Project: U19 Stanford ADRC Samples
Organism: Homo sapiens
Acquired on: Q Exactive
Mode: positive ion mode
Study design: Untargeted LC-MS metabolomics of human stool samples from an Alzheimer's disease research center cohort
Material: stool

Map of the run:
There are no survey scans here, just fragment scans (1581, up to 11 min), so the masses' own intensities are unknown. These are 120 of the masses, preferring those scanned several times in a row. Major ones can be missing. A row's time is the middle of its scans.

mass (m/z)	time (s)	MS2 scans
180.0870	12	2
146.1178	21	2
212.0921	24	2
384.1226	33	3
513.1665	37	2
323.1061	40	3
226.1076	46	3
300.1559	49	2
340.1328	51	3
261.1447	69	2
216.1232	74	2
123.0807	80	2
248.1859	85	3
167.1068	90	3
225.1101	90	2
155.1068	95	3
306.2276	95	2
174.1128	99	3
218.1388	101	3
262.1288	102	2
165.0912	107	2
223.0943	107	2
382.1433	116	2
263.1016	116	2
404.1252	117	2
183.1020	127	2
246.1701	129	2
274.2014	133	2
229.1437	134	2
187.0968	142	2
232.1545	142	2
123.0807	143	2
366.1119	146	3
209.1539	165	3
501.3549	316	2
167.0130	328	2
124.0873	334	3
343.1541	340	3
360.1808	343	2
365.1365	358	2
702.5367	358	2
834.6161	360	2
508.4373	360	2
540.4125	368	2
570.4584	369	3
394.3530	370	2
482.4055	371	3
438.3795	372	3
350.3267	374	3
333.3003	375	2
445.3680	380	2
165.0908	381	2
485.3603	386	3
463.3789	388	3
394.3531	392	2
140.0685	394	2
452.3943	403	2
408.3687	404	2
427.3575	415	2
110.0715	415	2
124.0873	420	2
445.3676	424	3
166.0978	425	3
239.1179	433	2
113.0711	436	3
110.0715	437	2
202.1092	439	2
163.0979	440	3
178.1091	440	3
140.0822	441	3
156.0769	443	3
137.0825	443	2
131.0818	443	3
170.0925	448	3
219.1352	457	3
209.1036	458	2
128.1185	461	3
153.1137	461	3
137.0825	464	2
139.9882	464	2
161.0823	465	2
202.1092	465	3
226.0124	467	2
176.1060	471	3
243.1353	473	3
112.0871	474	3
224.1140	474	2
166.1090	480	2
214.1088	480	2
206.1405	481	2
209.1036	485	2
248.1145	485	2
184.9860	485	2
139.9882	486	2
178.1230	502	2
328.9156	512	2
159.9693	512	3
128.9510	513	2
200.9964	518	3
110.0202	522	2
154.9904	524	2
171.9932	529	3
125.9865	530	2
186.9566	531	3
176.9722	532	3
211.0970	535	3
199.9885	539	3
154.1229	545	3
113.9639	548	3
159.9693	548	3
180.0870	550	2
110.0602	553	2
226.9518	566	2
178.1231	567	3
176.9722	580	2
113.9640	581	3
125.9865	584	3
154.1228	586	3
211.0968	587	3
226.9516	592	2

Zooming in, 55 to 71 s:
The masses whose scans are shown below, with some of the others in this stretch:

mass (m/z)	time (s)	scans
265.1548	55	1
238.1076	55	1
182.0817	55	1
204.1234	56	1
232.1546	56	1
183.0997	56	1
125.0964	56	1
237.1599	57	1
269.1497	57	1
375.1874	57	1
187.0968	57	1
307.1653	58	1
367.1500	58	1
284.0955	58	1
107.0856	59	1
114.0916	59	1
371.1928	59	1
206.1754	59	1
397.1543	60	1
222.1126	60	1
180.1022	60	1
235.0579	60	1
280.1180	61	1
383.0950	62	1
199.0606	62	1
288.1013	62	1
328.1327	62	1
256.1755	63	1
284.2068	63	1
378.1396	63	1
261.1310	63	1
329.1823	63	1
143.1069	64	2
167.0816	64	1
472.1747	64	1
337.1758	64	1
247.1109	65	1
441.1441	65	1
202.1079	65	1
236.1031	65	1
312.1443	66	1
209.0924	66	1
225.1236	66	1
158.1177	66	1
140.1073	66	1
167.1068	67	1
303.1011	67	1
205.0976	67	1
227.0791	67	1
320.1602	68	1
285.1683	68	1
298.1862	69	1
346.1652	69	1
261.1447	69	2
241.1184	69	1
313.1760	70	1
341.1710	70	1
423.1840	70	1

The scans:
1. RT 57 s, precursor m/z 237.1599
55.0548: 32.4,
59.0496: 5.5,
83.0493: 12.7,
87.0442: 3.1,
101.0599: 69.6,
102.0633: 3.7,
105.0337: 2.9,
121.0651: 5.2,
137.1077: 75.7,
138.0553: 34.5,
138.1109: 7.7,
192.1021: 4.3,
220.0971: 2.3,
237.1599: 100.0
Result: The ion is C13H21N2O2+.
Assigned peaks:
55.0548 = C4H7+
59.0496 = C3H7O+
83.0493 = C5H7O+
87.0442 = C4H7O2+
101.0599 = C5H9O2+
121.0651 = C8H9O+
137.1077 = C8H13N2+
138.0553 = C7H8NO2+ (C6H13N lost)
192.1021 = C11H14NO2+ (C2H7N lost)
237.1599 = C13H21N2O2+ (precursor)

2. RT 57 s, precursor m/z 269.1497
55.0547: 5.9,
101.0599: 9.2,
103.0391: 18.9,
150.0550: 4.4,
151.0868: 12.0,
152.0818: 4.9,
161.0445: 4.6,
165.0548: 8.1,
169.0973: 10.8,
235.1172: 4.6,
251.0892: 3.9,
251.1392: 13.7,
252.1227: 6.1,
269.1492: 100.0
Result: C13H21N2O4+; most likely C13H20N2O4 as [M+H]+. No structure assigned.
Assigned peaks:
55.0547 = C4H7+
101.0599 = C5H9O2+
103.0391 = C4H7O3+
150.0550 = C8H8NO2+
151.0868 = C8H11N2O+
165.0548 = C9H9O3+
169.0973 = C8H13N2O2+
251.1392 = C13H19N2O3+ (H2O lost)
252.1227 = C13H18NO4+ (NH3 lost)
269.1492 = C13H21N2O4+ (precursor)

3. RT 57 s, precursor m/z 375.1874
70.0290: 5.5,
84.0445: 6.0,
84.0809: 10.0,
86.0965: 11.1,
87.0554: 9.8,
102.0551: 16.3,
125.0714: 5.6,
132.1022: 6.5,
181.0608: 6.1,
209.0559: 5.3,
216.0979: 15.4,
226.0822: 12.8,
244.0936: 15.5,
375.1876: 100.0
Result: C15H27N4O7+; most likely C15H26N4O7 as [M+H]+. No structure assigned.
Assigned peaks:
70.0290 = C3H4NO+
84.0445 = C4H6NO+
84.0809 = C5H10N+
86.0965 = C5H12N+
87.0554 = C3H7N2O+
102.0551 = C4H8NO2+
125.0714 = C6H9N2O+
132.1022 = C6H14NO2+
181.0608 = C8H9N2O3+
216.0979 = C8H14N3O4+
226.0822 = C9H12N3O4+
244.0936 = C9H14N3O5+
375.1876 = C15H27N4O7+ (precursor)
Possible structures for C15H26N4O7 [M+H]+ (probability):
Asn-Glu-Ile, CCC(C)C(NC(=O)C(CCC(=O)O)NC(=O)C(N)CC(N)=O)C(=O)O 0.07
Asn-Glu-Leu, CC(C)CC(NC(=O)C(CCC(=O)O)NC(=O)C(N)CC(N)=O)C(=O)O 0.06
not listed 0.87

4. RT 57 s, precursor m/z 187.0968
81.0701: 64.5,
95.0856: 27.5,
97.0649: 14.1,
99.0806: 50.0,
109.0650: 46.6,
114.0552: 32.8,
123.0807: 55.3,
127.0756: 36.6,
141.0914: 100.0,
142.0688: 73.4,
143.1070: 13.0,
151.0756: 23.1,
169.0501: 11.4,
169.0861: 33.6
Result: C9H15O4+; most likely C9H14O4 as [M+H]+. No structure assigned.
Assigned peaks:
81.0701 = C6H9+
95.0856 = C7H11+ (C2H4O4 lost)
97.0649 = C6H9O+ (C3H6O3 lost)
99.0806 = C6H11O+ (C3H4O3 lost)
109.0650 = C7H9O+ (C2H6O3 lost)
123.0807 = C8H11O+ (CH2O2 + H2O lost)
127.0756 = C7H11O2+ (C2H4O2 lost)
141.0914 = C8H13O2+ (CH2O2 lost)
143.1070 = C8H15O2+ (CO2 lost)
151.0756 = C9H11O2+ (2 H2O lost)
169.0861 = C9H13O3+ (H2O lost)

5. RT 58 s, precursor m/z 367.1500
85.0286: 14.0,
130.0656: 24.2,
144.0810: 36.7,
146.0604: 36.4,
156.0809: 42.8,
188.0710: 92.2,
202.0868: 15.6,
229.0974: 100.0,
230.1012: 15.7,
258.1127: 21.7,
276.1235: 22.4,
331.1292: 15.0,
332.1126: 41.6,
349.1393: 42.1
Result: [M+H]+ of C17H22N2O7. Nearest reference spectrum 1-beta-D-Glucopyranosyl-L-tryptophan, NC(Cc1cn(C2OC(CO)C(O)C(O)C2O)c2ccccc12)C(=O)O; the fit is partial, so an isomer is as likely.
Assigned peaks:
85.0286 = C4H5O2+
130.0656 = C9H8N+
144.0810 = C10H10N+
146.0604 = C9H8NO+
156.0809 = C11H10N+
188.0710 = C11H10NO2+
202.0868 = C12H12NO2+
229.0974 = C13H13N2O2+
258.1127 = C15H16NO3+
276.1235 = C15H18NO4+ (C2H5NO3 lost)
332.1126 = C17H18NO6+ (H2O + NH3 lost)

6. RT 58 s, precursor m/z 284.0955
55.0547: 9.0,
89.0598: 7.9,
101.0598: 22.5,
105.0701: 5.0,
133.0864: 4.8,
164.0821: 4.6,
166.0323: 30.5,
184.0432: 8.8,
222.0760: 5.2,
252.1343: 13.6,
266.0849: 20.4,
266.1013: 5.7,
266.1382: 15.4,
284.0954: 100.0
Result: Best ion formula, uncertain: C13H18NO4S+.
Assigned peaks:
55.0547 = C4H7+
89.0598 = C4H9O2+
101.0598 = C5H9O2+
105.0701 = C8H9+
133.0864 = C6H13O3+
166.0323 = C8H8NOS+
184.0432 = C8H10NO2S+
222.0760 = C11H12NO4+ (C2H6S lost)
266.0849 = C13H16NO3S+ (H2O lost)
284.0954 = C13H18NO4S+ (precursor)

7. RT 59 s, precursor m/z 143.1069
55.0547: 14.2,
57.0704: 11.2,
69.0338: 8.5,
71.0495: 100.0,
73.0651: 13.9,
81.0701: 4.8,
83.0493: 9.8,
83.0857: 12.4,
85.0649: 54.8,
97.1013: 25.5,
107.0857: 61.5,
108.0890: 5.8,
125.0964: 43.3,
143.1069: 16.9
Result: The ion is C8H15O2+.
Assigned peaks:
55.0547 = C4H7+ (C4H8O2 lost)
57.0704 = C4H9+ (C4H6O2 lost)
69.0338 = C4H5O+ (C4H10O lost)
71.0495 = C4H7O+ (C4H8O lost)
73.0651 = C4H9O+ (C4H6O lost)
81.0701 = C6H9+ (C2H6O2 lost)
83.0493 = C5H7O+ (C3H8O lost)
83.0857 = C6H11+ (C2H4O2 lost)
85.0649 = C5H9O+ (C3H6O lost)
97.1013 = C7H13+ (CH2O2 lost)
107.0857 = C8H11+ (2 H2O lost)
125.0964 = C8H13O+ (H2O lost)
143.1069 = C8H15O2+ (precursor)

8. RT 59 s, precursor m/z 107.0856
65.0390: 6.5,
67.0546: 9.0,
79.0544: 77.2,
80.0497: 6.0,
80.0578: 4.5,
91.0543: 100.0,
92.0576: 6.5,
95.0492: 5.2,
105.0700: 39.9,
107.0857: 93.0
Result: The ion is C8H11+.
Assigned peaks:
65.0390 = C5H5+ (C3H6 lost)
67.0546 = C5H7+ (C3H4 lost)
79.0544 = C6H7+ (C2H4 lost)
91.0543 = C7H7+ (CH4 lost)
107.0857 = C8H11+ (precursor)

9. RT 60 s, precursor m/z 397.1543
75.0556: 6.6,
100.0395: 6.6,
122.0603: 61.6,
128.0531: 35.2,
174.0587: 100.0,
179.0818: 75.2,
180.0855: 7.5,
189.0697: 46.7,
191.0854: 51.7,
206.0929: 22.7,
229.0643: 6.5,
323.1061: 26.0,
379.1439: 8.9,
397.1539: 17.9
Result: C17H25N4O5S+; most likely C17H24N4O5S as [M+H]+. No structure assigned. Class: Carboxylic acids and derivatives.
Assigned peaks:
75.0556 = C2H7N2O+
100.0395 = C4H6NO2+
122.0603 = C7H8NO+
128.0531 = C6H10NS+
174.0587 = C7H12NO2S+
179.0818 = C9H11N2O2+
206.0929 = C10H12N3O2+
229.0643 = C9H13N2O3S+
323.1061 = C15H19N2O4S+ (C2H6N2O lost)
379.1439 = C17H23N4O4S+ (H2O lost)
397.1539 = C17H25N4O5S+ (precursor)

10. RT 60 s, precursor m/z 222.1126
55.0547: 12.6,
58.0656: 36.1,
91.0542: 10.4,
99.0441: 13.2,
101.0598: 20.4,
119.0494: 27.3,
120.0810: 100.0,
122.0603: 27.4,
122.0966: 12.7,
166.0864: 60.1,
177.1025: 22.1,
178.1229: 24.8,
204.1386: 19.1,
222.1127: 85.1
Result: The ion is C12H16NO3+.
Assigned peaks:
55.0547 = C4H7+
58.0656 = C3H8N+
91.0542 = C7H7+
99.0441 = C5H7O2+
101.0598 = C5H9O2+
119.0494 = C8H7O+
120.0810 = C8H10N+
122.0603 = C7H8NO+
122.0966 = C8H12N+
166.0864 = C9H12NO2+ (C3H4O lost)
178.1229 = C11H16NO+ (CO2 lost)
222.1127 = C12H16NO3+ (precursor)

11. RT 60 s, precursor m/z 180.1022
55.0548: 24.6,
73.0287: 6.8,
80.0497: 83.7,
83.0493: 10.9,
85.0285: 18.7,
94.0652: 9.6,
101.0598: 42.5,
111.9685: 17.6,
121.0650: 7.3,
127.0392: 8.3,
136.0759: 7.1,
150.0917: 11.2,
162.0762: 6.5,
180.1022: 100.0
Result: The ion is C10H14NO2+.
Assigned peaks:
55.0548 = C4H7+
73.0287 = C3H5O2+
80.0497 = C5H6N+
83.0493 = C5H7O+ (C5H7NO lost)
85.0285 = C4H5O2+ (C6H9N lost)
94.0652 = C6H8N+ (C4H6O2 lost)
101.0598 = C5H9O2+ (C5H5N lost)
121.0650 = C8H9O+ (C2H5NO lost)
136.0759 = C8H10NO+ (C2H4O lost)
150.0917 = C9H12NO+ (CH2O lost)
180.1022 = C10H14NO2+ (precursor)

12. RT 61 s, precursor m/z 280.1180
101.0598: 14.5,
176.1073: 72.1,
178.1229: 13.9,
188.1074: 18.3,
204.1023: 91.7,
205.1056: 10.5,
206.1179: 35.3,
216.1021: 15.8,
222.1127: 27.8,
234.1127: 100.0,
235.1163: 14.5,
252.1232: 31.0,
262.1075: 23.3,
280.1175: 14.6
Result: Best ion formula, uncertain: C14H18NO5+.
Assigned peaks:
101.0598 = C5H9O2+
176.1073 = C11H14NO+
178.1229 = C11H16NO+
188.1074 = C12H14NO+ (C2H4O4 lost)
204.1023 = C12H14NO2+ (C2H4O3 lost)
206.1179 = C12H16NO2+ (C2H2O3 lost)
216.1021 = C13H14NO2+ (CH2O2 + H2O lost)
222.1127 = C12H16NO3+ (C2H2O2 lost)
234.1127 = C13H16NO3+ (CH2O2 lost)
252.1232 = C13H18NO4+ (CO lost)
262.1075 = C14H16NO4+ (H2O lost)
280.1175 = C14H18NO5+ (precursor)

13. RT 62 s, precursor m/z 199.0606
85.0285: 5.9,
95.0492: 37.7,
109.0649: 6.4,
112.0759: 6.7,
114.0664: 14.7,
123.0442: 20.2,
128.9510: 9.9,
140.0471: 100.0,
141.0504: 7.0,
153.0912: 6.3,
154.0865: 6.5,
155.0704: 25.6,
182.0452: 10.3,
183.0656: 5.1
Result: Formula C9H10O5, ion [M+H]+. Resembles Syringic acid (C(=O)(O)c1cc(OC)c(O)c(OC)c1) but not peak for peak; possibly an isomer. (Benzenoids > Benzene and substituted derivatives).
Assigned peaks:
95.0492 = C6H7O+
123.0442 = C7H7O2+ (C2H4O3 lost)
140.0471 = C7H8O3+•
155.0704 = C8H11O3+ (CO2 lost)

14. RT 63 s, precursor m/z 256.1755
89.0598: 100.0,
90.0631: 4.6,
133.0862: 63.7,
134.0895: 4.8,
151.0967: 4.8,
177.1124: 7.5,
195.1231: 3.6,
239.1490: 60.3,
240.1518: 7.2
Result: [M+NH4]+ of C10H22O6: pentaethylene glycol, OCCOCCOCCOCCOCCO. Class: Organooxygen compounds.
Assigned peaks:
89.0598 = C4H9O2+ (*CCOCCO)
133.0862 = C6H13O3+ (*CCOCCOCCO)
151.0967 = C6H15O4+ (*OCCOCCOCCO)
177.1124 = C8H17O4+ (*CCOCCOCCOCCO)
239.1490 = C10H23O6+ (NH3 lost)
Possible structures for C10H22O6 [M+NH4]+ (probability):
pentaethylene glycol, OCCOCCOCCOCCOCCO 0.91
not listed 0.09

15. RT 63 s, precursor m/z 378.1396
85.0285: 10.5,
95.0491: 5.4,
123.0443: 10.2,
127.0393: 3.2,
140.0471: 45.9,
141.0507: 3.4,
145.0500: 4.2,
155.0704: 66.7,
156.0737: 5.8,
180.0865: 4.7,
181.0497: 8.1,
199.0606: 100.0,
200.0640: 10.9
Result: [M+NH4]+ of C15H20O10: Glucosyringic acid, COc1cc(C(=O)O)cc(OC)c1OC1OC(CO)C(O)C(O)C1O, or an isomer much like it.
Assigned peaks:
85.0285 = C4H5O2+
95.0491 = C6H7O+
123.0443 = C7H7O2+
140.0471 = C7H8O3+•
145.0500 = C6H9O4+
155.0704 = C8H11O3+
180.0865 = C6H14NO5+
181.0497 = C9H9O4+
199.0606 = C9H11O5+
Possible structures for C15H20O10 [M+NH4]+ (probability):
Glucosyringic acid, COc1cc(C(=O)O)cc(OC)c1OC1OC(CO)C(O)C(O)C1O 0.40
Benzoic acid + 1O, 2MeO, O-Hex, COc1cc(C(=O)OC2OC(CO)C(O)C(O)C2O)cc(OC)c1O 0.12
not listed 0.48

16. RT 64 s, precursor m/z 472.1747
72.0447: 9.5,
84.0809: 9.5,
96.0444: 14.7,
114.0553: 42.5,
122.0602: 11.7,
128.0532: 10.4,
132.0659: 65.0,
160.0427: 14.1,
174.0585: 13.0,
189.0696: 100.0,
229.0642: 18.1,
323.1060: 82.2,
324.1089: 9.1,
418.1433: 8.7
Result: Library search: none. Candidate ion formulas, none certain: C20H30N3O8S+, score 0.37. Fragments with one fitting formula: 132.0659 C5H10NO3+, 122.0602 C7H8NO+, 114.0553 C5H8NO2+, 96.0444 C5H6NO+, 84.0809 C5H10N+, 72.0447 C3H6NO+.

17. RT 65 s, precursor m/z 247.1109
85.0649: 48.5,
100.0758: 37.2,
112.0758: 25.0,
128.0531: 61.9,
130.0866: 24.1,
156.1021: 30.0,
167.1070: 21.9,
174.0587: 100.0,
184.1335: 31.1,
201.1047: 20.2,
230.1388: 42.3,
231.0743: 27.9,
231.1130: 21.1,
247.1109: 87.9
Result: Best ion formula, uncertain: C10H19N2O3S+.
Assigned peaks:
85.0649 = C5H9O+
100.0758 = C5H10NO+
112.0758 = C6H10NO+
128.0531 = C6H10NS+
130.0866 = C6H12NO2+
156.1021 = C8H14NO2+ (C2H5NOS lost)
167.1070 = C10H15O2+ (H4N2OS lost)
174.0587 = C7H12NO2S+ (C3H7NO lost)
184.1335 = C10H18NO2+ (HNOS lost)
247.1109 = C10H19N2O3S+ (precursor)

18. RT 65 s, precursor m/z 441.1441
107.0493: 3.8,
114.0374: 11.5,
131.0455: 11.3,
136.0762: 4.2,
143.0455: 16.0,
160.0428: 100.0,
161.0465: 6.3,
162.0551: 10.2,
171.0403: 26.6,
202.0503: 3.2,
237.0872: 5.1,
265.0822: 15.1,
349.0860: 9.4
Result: Best ion formula, uncertain: C18H25N4O7S+.
Assigned peaks:
114.0374 = C5H8NS+
131.0455 = C4H7N2O3+
136.0762 = C8H10NO+
143.0455 = C5H7N2O3+
160.0428 = C6H10NO2S+
162.0551 = C9H8NO2+
171.0403 = C6H7N2O4+
237.0872 = C11H13N2O4+
265.0822 = C12H13N2O5+
349.0860 = C16H17N2O5S+ (C2H8N2O2 lost)
Possible structures (probability):
CC1(C)SC(C(NC(=O)C(N)c2ccc(O)cc2)C(=O)NCC(=O)O)NC1C(=O)O as [M+H]+ (in silico) 0.06
CC1(C)SC2C(NC(=O)C(NCC(=O)O)c3ccc(O)cc3)C(=O)N2C1C(=O)O as [M+NH4]+ (in silico) 0.05
CC1(C)SC2C(NC(=O)C(NC(=O)CO)c3ccc(O)cc3)C(=O)N2C1C(=O)O as [M+NH4]+ (in silico) 0.03
not listed 0.86

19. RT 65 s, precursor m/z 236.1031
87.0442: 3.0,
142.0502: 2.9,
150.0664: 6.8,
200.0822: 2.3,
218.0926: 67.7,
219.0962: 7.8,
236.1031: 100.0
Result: C11H14N3O3+; most likely C11H13N3O3 as [M+H]+. No structure assigned. Class: Carboxylic acids and derivatives.
Assigned peaks:
87.0442 = C4H7O2+
142.0502 = C6H8NO3+ (C5H6N2 lost)
150.0664 = C7H8N3O+ (C4H6O2 lost)
218.0926 = C11H12N3O2+ (H2O lost)
236.1031 = C11H14N3O3+ (precursor)
Possible structures for C11H13N3O3 [M+H]+ (probability):
4-[(2-oxo-1,3-dihydrobenzimidazol-5-yl)amino]butanoic acid, O=C(O)CCCNc1ccc2[nH]c(=O)[nH]c2c1 0.49
not listed 0.51

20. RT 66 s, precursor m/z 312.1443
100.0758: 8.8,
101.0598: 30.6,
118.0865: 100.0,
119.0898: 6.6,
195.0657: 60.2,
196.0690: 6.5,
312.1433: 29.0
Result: Best ion formula, uncertain: C15H22NO6+.
Assigned peaks:
100.0758 = C5H10NO+
101.0598 = C5H9O2+
118.0865 = C5H12NO2+
195.0657 = C10H11O4+
312.1433 = C15H22NO6+ (precursor)

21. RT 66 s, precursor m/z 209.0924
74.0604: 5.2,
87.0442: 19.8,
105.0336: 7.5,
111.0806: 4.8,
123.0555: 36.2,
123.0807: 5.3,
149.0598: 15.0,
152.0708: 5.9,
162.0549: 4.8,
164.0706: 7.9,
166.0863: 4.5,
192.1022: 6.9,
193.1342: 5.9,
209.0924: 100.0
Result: The ion is C10H13N2O3+.
Assigned peaks:
74.0604 = C3H8NO+
87.0442 = C4H7O2+
105.0336 = C7H5O+
111.0806 = C7H11O+ (C3H2N2O2 lost)
123.0555 = C6H7N2O+ (C4H6O2 lost)
123.0807 = C8H11O+ (C2H2N2O2 lost)
149.0598 = C9H9O2+ (CH4N2O lost)
152.0708 = C8H10NO2+ (C2H3NO lost)
162.0549 = C9H8NO2+ (CH5NO lost)
164.0706 = C9H10NO2+ (CH3NO lost)
166.0863 = C9H12NO2+ (HNCO lost)
209.0924 = C10H13N2O3+ (precursor)

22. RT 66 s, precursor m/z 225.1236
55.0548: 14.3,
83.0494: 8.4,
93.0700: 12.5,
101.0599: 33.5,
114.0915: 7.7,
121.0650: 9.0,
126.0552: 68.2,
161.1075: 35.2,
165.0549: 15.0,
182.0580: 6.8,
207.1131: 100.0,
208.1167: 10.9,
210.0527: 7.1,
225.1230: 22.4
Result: C11H17N2O3+; most likely C11H16N2O3 as [M+H]+. No structure assigned.
Assigned peaks:
55.0548 = C4H7+
83.0494 = C5H7O+
93.0700 = C7H9+
101.0599 = C5H9O2+
114.0915 = C6H12NO+
121.0650 = C8H9O+
126.0552 = C6H8NO2+ (C5H9NO lost)
161.1075 = C10H13N2+ (CH2O2 + H2O lost)
165.0549 = C9H9O3+ (C2H8N2 lost)
207.1131 = C11H15N2O2+ (H2O lost)
225.1230 = C11H17N2O3+ (precursor)

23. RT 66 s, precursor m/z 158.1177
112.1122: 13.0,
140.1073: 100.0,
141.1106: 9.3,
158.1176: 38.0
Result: The ion is C8H16NO2+. This scan alone may not settle the call.
Assigned peaks:
112.1122 = C7H14N+ (CH2O2 lost)
140.1073 = C8H14NO+ (H2O lost)
158.1176 = C8H16NO2+ (precursor)

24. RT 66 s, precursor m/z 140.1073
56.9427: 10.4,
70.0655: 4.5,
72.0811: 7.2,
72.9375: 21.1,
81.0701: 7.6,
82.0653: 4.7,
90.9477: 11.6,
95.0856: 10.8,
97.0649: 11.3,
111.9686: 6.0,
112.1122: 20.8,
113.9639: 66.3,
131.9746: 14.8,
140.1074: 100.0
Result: The ion is C8H14NO+. Another ion of the same compound would help confirm this.

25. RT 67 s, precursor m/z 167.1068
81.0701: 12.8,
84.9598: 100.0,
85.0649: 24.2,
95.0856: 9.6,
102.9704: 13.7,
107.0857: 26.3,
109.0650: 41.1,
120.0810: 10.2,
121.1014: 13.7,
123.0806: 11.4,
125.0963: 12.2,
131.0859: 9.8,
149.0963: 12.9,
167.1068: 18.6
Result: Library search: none. Formula: undetermined. Mass differences fit H2O to 149.0963, C2H2O to 125.0963, CH2O2 to 121.1014, C2H4O2 to 107.0857. Fragments with one fitting formula: 149.0963 C10H13O+, 125.0963 C8H13O+, 123.0806 C8H11O+, 121.1014 C9H13+, 120.0810 C8H10N+, 109.0650 C7H9O+, 107.0857 C8H11+, 95.0856 C7H11+, 85.0649 C5H9O+, 81.0701 C6H9+.

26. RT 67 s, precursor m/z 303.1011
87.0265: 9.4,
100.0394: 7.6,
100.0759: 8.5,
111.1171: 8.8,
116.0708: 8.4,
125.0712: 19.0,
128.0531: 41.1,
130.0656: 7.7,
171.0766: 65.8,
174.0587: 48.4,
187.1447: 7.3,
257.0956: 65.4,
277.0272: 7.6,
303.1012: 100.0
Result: Best ion formula, uncertain: C12H19N2O5S+.
Assigned peaks:
87.0265 = C4H7S+
100.0394 = C4H6NO2+
100.0759 = C5H10NO+
111.1171 = C8H15+
116.0708 = C5H10NO2+
125.0712 = C6H9N2O+
128.0531 = C6H10NS+
130.0656 = C9H8N+
171.0766 = C7H11N2O3+
174.0587 = C7H12NO2S+
187.1447 = C9H19N2O2+
257.0956 = C11H17N2O3S+ (CH2O2 lost)
303.1012 = C12H19N2O5S+ (precursor)

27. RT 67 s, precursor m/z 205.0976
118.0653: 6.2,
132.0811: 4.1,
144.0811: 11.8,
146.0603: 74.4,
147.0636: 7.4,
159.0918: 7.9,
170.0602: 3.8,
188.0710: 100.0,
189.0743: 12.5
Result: C11H12N2O2, seen as [M+H]+. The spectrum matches Tryptophan, NC(Cc1c[nH]c2ccccc12)C(=O)O (MSI level 2). Could also be O=C(O)CNCc1c[nH]c2ccccc12. (Organoheterocyclic compounds > Indoles and derivatives).
Assigned peaks:
118.0653 = C8H8N+ (C3H5NO2 lost)
132.0811 = C9H10N+ (C2H3NO2 lost)
144.0811 = C10H10N+ (CH3NO2 lost)
146.0603 = C9H8NO+ (C2H5NO lost)
159.0918 = C10H11N2+ (CH2O2 lost)
170.0602 = C11H8NO+ (H2O + NH3 lost)
188.0710 = C11H10NO2+ (NH3 lost)

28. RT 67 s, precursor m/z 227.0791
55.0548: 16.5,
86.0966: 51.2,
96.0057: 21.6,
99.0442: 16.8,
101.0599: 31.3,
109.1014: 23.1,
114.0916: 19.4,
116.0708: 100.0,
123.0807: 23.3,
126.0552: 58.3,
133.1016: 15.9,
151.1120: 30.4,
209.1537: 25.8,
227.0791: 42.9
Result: Comes out with scan 27, and together they fit one molecule, C11H12N2O2, as [M+H]+ there and [M+Na]+ here. Tentatively Tryptophan, NC(Cc1c[nH]c2ccccc12)C(=O)O or a related isomer (C11H12N2O2, [M+Na]+). This scan alone may not settle the call.
Assigned peaks:
55.0548 = C4H7+
96.0057 = C2H3NNaO2+
99.0442 = C5H7O2+
101.0599 = C5H9O2+
116.0708 = C5H10NO2+
123.0807 = C8H11O+
126.0552 = C6H8NO2+
227.0791 = C11H12N2NaO2+ (precursor)
Possible structures for C11H12N2O2 [M+Na]+ (probability):
Tryptophan, NC(Cc1c[nH]c2ccccc12)C(=O)O 0.36
not listed 0.64

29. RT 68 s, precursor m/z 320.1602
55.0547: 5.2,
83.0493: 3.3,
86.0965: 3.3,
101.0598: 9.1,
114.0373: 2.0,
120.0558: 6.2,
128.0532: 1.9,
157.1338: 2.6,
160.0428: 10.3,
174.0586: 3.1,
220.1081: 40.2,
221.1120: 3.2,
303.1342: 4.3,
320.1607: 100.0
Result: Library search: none. Candidate ion formulas, none certain: C16H22N3O4+, score 0.82. Under C16H22N3O4+: peaks explained: 303.1342 C16H19N2O4+, 220.1081 C11H14N3O2+, 157.1338 C8H17N2O+, 120.0558 C6H6N3+, 101.0598 C5H9O2+, 86.0965 C5H12N+, 83.0493 C5H7O+, 55.0547 C4H7+. Mass differences fit NH3 to 303.1342.

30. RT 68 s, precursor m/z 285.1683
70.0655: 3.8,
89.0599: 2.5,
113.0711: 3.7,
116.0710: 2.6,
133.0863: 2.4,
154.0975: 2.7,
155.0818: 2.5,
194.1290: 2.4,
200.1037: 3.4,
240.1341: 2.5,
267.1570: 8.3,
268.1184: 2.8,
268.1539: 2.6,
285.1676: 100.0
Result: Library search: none. Candidate ion formulas, none certain: C11H21N6O3+, score 0.08. Mass differences fit H2O to 267.1570. Fragments with one fitting formula: 154.0975 C7H12N3O+, 133.0863 C6H13O3+, 113.0711 C5H9N2O+, 89.0599 C4H9O2+, 70.0655 C4H8N+. Possible markers: 133.0863 (polyethylene glycol unit), 89.0599 (polyethylene glycol unit), 70.0655 (proline immonium).

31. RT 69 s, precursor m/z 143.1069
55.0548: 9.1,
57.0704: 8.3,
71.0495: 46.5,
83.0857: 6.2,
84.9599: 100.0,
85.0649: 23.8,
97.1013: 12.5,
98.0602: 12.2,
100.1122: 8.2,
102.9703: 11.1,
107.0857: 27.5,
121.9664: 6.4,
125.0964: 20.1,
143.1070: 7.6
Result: C8H15O2+; most likely C8H14O2 as [M+H]+. No structure assigned.
Assigned peaks:
55.0548 = C4H7+ (C4H8O2 lost)
57.0704 = C4H9+ (C4H6O2 lost)
71.0495 = C4H7O+ (C4H8O lost)
83.0857 = C6H11+ (C2H4O2 lost)
85.0649 = C5H9O+ (C3H6O lost)
97.1013 = C7H13+ (CH2O2 lost)
107.0857 = C8H11+ (2 H2O lost)
125.0964 = C8H13O+ (H2O lost)
143.1070 = C8H15O2+ (precursor)

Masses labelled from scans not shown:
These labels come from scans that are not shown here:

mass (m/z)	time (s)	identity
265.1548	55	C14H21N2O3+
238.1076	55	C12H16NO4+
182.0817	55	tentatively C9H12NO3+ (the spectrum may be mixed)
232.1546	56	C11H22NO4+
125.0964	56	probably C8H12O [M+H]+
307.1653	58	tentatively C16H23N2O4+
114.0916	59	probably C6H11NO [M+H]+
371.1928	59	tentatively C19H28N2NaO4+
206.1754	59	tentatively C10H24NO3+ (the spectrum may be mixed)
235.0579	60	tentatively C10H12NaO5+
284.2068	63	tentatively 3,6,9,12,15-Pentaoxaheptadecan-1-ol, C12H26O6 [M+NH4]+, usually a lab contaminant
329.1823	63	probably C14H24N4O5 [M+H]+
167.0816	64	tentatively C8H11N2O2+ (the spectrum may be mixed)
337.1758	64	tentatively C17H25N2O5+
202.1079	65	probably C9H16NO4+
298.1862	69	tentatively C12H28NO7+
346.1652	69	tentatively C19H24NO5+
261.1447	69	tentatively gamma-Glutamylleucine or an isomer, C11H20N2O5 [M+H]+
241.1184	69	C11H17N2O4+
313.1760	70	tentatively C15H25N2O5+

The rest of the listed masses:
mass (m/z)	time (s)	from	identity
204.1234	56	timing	probably [M+NH4]+ of the molecule that gives 187.0968 (C9H14O4)
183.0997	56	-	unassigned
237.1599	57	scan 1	C13H21N2O2+
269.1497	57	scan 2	probably C13H20N2O4 [M+H]+
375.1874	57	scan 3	probably C15H26N4O7 [M+H]+
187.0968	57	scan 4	probably C9H14O4 [M+H]+
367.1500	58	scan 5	tentatively 1-beta-D-Glucopyranosyl-L-tryptophan or an isomer, C17H22N2O7 [M+H]+
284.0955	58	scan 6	tentatively C13H18NO4S+
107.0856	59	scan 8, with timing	probably [M+H-H2O]+ of the molecule that gives 125.0964 (C8H12O)
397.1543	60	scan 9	probably C17H24N4O5S [M+H]+
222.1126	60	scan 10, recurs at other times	C12H16NO3+ (perhaps background, or a peak's tail)
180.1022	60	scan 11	C10H14NO2+
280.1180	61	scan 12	tentatively C14H18NO5+
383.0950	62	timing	probably [M+Na]+ of the molecule that gives 378.1396 (Glucosyringic acid or an isomer)
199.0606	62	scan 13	tentatively Syringic acid or an isomer, C9H10O5 [M+H]+
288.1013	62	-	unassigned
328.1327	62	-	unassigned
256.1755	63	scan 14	pentaethylene glycol, C10H22O6 [M+NH4]+, usually a lab contaminant
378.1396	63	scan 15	Glucosyringic acid or an isomer, C15H20O10 [M+NH4]+
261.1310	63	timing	probably [M+Na]+ of the molecule that gives 256.1755 (pentaethylene glycol), usually a lab contaminant
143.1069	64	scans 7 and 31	probably C8H14O2 [M+H]+
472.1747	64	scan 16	unassigned
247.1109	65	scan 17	tentatively C10H19N2O3S+
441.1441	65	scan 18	tentatively C18H25N4O7S+
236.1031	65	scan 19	probably C11H13N3O3 [M+H]+
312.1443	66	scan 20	tentatively C15H22NO6+
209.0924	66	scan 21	C10H13N2O3+
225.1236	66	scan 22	probably C11H16N2O3 [M+H]+
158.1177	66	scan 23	probably C8H16NO2+
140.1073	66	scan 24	probably C8H14NO+
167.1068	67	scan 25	unassigned
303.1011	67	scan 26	tentatively C12H19N2O5S+
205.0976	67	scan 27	putatively Tryptophan or an isomer, C11H12N2O2 [M+H]+
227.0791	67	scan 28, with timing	probably [M+Na]+ of the molecule that gives 205.0976 (putatively Tryptophan or an isomer)
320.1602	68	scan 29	unassigned
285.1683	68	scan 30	unassigned
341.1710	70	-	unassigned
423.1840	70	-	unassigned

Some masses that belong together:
- At 56 s, 2 masses probably come from one molecule, C8H12O: 125.0964 [M+H]+ and 107.0856 [M+H-H2O]+.
- At 57 s, 2 masses probably come from one molecule, C9H14O4: 187.0968 [M+H]+ and 204.1234 [M+NH4]+.
- At 63 s, 2 masses probably come from one molecule, pentaethylene glycol (C10H22O6), usually a lab contaminant: 256.1755 [M+NH4]+ and 261.1310 [M+Na]+.
- At 63 s, 2 masses probably come from one molecule, Glucosyringic acid or an isomer (C15H20O10): 378.1396 [M+NH4]+ and 383.0950 [M+Na]+.
- At 67 s, 2 masses probably come from one molecule, putatively Tryptophan or an isomer (C11H12N2O2): 205.0976 [M+H]+ and 227.0791 [M+Na]+.